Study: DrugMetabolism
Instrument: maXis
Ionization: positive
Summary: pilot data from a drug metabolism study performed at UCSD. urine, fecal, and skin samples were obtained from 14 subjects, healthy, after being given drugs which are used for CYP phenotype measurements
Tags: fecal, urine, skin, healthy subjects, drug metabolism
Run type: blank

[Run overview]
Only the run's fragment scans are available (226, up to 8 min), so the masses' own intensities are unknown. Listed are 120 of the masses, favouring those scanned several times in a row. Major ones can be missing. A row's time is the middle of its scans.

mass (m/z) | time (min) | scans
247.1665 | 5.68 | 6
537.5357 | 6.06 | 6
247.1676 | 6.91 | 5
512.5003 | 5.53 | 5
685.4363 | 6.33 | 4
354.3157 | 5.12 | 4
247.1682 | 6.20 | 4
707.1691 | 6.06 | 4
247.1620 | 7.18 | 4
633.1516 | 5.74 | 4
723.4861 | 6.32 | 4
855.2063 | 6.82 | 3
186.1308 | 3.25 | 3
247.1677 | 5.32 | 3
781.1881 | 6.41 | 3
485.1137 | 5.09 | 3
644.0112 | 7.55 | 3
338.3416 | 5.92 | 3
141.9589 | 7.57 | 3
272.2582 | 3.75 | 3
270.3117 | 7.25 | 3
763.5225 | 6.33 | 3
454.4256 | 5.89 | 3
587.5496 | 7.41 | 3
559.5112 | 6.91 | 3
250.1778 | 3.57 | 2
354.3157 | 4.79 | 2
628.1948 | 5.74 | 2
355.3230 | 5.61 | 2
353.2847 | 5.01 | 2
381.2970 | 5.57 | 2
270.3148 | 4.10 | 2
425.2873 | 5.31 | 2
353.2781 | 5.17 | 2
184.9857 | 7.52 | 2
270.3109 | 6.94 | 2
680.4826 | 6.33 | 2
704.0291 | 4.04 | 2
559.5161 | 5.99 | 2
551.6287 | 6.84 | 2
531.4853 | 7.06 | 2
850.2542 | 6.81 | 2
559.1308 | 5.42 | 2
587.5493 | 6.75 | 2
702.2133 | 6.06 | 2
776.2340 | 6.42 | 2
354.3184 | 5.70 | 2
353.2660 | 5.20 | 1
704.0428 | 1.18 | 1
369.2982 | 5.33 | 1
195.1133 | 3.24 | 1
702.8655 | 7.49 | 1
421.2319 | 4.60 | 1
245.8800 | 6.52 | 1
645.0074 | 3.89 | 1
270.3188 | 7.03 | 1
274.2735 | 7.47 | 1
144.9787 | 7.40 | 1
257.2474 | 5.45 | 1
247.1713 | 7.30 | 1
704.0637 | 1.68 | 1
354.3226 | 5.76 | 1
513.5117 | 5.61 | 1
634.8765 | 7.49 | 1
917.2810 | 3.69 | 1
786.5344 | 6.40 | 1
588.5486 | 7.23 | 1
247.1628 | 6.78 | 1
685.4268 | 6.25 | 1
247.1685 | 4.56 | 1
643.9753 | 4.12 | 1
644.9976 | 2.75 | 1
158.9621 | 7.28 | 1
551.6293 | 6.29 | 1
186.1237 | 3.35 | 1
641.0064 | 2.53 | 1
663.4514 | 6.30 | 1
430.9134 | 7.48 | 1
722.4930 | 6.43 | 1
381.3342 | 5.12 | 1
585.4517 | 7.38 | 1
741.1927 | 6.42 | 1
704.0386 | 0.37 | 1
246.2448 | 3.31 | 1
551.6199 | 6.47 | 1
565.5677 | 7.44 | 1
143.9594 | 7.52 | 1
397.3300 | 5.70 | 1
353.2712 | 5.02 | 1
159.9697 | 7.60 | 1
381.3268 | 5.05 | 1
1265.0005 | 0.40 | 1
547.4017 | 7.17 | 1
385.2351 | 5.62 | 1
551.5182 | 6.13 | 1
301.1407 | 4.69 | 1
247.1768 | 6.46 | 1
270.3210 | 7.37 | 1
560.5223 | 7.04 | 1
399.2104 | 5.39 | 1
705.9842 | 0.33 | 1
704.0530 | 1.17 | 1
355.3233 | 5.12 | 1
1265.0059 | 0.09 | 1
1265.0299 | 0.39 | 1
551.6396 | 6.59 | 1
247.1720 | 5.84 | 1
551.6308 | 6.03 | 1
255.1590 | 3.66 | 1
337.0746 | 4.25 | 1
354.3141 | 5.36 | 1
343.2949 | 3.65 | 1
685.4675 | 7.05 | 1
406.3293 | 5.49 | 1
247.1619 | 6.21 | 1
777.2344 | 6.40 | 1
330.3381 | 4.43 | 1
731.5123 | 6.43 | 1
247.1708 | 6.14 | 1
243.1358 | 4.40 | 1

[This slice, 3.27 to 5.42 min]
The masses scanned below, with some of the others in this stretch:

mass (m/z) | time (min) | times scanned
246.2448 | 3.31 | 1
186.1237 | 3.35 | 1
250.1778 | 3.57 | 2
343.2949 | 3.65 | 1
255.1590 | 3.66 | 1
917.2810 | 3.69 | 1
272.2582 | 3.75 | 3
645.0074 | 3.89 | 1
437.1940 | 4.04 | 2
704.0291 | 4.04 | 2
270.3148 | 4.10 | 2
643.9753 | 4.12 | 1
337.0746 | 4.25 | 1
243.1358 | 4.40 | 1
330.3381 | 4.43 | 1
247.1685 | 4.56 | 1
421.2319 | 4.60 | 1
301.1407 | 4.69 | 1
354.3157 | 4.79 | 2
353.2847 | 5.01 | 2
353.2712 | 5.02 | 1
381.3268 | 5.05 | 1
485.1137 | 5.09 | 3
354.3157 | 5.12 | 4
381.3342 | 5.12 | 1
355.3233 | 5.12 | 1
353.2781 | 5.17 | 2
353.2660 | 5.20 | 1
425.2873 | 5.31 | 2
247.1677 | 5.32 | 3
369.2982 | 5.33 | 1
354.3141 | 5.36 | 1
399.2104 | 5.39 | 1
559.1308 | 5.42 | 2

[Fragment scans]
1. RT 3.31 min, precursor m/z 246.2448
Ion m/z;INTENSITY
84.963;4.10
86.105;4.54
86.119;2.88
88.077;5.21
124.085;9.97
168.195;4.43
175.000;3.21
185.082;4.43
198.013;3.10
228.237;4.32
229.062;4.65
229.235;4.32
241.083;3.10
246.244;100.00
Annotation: Ion formula C14H32NO2+; adduct and structure open. This scan alone may not settle the call.

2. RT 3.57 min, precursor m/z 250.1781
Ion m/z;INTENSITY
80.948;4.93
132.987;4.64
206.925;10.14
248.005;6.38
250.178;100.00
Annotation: Tentative composition C15H24NO2+. This scan alone may not settle the call.

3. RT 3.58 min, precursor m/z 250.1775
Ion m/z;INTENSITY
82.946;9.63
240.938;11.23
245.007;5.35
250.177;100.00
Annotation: Tentative composition C15H24NO2+. This scan alone may not settle the call.

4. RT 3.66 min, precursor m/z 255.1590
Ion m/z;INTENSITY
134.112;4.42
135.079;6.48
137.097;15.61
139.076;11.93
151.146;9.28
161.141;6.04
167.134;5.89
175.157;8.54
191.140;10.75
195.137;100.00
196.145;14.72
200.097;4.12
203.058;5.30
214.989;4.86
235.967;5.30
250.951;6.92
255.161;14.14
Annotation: Ion C14H23O4+, likely [M+H]+ of C14H22O4; structure open.
Annotated peaks: 195.137 = C12H19O2+ loss of C2H4O2; 191.140 = C13H19O+ loss of CH2O2 + H2O; 151.146 = C11H19+ loss of C3H4O4; 139.076 = C8H11O2+ loss of C6H12O2; 137.097 = C9H13O+ loss of C5H10O3; 135.079 = C9H11O+ loss of C5H12O3

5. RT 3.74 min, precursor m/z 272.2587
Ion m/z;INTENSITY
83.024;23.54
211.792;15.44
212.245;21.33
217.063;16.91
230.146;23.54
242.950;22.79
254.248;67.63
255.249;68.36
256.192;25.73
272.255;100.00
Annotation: Tentative composition C16H34NO2+.

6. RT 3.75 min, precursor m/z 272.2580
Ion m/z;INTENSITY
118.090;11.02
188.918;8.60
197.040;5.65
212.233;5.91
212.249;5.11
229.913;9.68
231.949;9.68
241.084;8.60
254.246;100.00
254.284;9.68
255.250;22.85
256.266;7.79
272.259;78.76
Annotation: Ion formula C16H34NO2+; adduct and structure open. This scan alone may not settle the call.
Annotated peaks: 272.259 = precursor; 254.246 = C16H32NO+ loss of H2O

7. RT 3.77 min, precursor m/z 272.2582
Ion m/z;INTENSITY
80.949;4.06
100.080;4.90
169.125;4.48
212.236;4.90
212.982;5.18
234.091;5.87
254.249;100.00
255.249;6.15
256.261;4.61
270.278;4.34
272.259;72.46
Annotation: Ion formula C16H34NO2+; adduct and structure open. This scan alone may not settle the call.
Annotated peaks: 272.259 = precursor; 254.249 = C16H32NO+ loss of H2O; 212.236 = C14H30N+ loss of C2H4O2

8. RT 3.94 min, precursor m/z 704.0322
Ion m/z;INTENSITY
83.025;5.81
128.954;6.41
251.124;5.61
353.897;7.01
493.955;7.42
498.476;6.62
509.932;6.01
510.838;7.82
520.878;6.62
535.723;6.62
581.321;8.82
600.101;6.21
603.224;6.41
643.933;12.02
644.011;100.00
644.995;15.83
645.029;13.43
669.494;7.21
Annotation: Neutral losses: C2H4O2 to 644.011. Low-mass fragments fit 83.025 C3H3N2O+. No confident formula. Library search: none.

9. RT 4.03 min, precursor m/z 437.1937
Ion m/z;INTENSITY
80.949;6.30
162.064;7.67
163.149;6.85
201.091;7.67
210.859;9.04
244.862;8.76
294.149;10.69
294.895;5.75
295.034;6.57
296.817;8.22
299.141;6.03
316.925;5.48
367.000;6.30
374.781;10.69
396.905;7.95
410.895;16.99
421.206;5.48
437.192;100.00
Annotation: Ion formula C24H30NaO6+; adduct and structure open. Another ion of the same compound would help confirm this.

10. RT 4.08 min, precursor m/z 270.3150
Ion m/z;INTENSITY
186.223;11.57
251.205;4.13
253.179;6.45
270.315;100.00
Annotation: Tentative composition C18H40N+.

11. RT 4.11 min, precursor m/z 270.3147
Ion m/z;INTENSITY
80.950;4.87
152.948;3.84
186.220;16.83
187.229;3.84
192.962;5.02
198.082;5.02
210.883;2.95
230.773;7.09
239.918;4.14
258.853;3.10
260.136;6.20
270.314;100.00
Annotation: Tentative composition C18H40N+.

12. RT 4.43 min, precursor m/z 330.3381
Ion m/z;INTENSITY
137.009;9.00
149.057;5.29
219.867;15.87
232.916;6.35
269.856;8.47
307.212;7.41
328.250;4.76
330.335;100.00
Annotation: Tentative composition C20H44NO2+. This scan alone may not settle the call.

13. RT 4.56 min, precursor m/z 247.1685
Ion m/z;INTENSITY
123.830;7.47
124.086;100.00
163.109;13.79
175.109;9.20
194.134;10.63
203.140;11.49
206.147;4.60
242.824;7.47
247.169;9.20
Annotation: The ion at 124.086 would be the monomer if this is a proton-bound dimer. Tentative formulas, best first: C16H23O2+ 0.67. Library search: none.

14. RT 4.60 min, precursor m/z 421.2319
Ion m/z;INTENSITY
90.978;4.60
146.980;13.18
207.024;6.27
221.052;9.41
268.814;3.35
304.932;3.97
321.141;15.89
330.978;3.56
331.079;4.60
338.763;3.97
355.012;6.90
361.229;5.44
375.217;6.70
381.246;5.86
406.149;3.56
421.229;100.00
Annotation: [M+Na]+ of C18H39O7P, probably Tri(butoxyethyl)phosphate, CCCCOCCOP(=O)(OCCOCCCC)OCCOCCCC.

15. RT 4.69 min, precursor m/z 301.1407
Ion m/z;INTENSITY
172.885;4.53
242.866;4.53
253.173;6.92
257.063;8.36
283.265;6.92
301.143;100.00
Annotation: Tentative composition C16H22NaO4+. This scan alone may not settle the call.

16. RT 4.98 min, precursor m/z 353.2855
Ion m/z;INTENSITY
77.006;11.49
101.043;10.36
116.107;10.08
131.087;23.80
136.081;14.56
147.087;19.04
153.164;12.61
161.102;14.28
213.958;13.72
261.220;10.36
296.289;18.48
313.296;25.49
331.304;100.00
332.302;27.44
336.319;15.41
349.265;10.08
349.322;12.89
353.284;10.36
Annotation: Low-mass fragments fit 153.164 C11H21+. No confident formula. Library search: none.

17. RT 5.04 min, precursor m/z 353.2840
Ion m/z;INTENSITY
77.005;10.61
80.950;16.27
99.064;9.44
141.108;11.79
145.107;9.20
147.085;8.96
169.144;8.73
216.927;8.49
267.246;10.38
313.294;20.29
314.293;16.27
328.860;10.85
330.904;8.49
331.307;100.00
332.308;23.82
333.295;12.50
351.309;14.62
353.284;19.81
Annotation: No confident formula. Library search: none.

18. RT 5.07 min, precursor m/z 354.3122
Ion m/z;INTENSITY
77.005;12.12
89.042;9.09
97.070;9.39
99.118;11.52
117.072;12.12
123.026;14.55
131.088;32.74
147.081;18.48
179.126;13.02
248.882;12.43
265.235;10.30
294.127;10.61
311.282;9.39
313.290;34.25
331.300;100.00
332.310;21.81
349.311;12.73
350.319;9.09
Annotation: Ion formula C23H41NNa+; adduct and structure open. Another ion of the same compound would help confirm this. Some main peaks are unassigned, so the spectrum may be mixed.

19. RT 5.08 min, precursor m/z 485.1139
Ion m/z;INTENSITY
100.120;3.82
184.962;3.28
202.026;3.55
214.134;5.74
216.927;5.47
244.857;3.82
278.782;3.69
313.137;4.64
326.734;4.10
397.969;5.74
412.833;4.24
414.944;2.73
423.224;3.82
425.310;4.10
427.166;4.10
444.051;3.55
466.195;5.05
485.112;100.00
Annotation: Tentative composition C23H21F3N2NaO3S+. Another ion of the same compound would help confirm this.

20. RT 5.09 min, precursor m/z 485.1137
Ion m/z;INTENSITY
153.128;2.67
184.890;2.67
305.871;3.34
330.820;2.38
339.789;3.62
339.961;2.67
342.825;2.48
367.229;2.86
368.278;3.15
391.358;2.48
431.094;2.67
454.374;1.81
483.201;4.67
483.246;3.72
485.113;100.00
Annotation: Tentative composition C23H21F3N2NaO3S+. Another ion of the same compound would help confirm this.

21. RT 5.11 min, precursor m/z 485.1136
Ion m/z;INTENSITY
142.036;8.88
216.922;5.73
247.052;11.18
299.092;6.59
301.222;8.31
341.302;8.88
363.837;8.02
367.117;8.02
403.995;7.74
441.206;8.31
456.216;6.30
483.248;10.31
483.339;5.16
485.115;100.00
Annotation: Tentative composition C23H21F3N2NaO3S+. Another ion of the same compound would help confirm this.

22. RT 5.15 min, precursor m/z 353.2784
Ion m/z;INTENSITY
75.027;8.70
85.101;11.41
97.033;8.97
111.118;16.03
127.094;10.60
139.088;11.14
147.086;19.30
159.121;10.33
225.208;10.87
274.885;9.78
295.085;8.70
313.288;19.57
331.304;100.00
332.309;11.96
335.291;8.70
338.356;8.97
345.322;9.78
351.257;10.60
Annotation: Low-mass fragments fit 139.088 C7H11N2O+, 85.101 C6H13+. No confident formula. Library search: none.

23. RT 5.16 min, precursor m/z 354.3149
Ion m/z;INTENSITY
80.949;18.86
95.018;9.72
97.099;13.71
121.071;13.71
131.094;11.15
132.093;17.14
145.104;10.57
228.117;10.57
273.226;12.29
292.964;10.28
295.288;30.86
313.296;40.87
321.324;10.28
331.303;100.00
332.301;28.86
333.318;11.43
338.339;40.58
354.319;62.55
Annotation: Low-mass fragments fit 97.099 C7H13+. No confident formula. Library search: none.

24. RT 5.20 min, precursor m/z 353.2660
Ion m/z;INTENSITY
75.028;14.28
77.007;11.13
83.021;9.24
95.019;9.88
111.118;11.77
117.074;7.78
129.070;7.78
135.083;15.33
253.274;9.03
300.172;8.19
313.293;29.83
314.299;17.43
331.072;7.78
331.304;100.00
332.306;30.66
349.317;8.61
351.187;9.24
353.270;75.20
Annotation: Low-mass fragments fit 129.070 C10H9+, 111.118 C8H15+. No confident formula. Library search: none.

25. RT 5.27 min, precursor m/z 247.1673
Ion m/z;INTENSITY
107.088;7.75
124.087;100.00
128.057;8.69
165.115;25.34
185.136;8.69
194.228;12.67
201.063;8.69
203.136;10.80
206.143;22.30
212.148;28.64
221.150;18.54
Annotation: Tentative composition C12H19N6+. This scan alone may not settle the call.
Annotated peaks: 221.150 = C10H17N6+ loss of C2H2; 124.087 = C6H10N3+ loss of C6H9N3

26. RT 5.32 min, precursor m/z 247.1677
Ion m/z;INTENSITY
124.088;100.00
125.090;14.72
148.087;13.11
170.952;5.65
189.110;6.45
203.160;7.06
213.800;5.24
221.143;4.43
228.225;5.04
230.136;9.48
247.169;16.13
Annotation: Tentative composition C16H23O2+.

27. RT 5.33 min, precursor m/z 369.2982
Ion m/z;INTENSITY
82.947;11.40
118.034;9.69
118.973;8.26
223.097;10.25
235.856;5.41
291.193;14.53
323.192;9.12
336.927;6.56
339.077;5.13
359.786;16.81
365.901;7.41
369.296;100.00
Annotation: Ion formula C20H42NaO4+; adduct and structure open. Another ion of the same compound would help confirm this.

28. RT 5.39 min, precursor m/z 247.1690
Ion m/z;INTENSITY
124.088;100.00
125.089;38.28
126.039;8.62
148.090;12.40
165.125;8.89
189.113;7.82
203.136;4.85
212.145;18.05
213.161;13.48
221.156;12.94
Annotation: Tentative composition C16H23O2+. This scan alone may not settle the call.
Annotated peaks: 165.125 = C11H17O+ loss of C5H6O

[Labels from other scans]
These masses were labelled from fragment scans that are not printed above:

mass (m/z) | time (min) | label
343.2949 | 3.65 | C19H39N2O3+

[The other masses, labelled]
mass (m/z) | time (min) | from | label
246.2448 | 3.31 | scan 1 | probably C14H32NO2+
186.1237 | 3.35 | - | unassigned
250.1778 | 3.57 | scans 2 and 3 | tentatively C15H24NO2+
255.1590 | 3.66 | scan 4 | probably C14H22O4 [M+H]+
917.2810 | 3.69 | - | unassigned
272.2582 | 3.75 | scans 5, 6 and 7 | tentatively C16H34NO2+
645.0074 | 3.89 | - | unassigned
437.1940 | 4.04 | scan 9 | probably C24H30NaO6+
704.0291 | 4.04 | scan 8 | unassigned
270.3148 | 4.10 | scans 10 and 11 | tentatively C18H40N+
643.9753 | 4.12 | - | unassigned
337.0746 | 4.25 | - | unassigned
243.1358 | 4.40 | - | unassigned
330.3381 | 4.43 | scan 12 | tentatively C20H44NO2+
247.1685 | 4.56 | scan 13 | unassigned
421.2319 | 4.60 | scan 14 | likely Tri(butoxyethyl)phosphate, C18H39O7P [M+Na]+, usually a lab contaminant
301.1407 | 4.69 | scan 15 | tentatively C16H22NaO4+
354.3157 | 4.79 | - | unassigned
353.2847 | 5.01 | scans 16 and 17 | unassigned
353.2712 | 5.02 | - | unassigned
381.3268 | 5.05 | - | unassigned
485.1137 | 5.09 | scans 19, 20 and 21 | tentatively C23H21F3N2NaO3S+
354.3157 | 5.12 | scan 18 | probably C23H41NNa+ (the spectrum may be mixed)
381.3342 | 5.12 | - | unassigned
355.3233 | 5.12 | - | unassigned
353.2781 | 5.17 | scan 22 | unassigned
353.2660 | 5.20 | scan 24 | unassigned
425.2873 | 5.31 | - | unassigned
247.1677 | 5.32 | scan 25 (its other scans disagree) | tentatively C12H19N6+
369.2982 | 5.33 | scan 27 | probably C20H42NaO4+
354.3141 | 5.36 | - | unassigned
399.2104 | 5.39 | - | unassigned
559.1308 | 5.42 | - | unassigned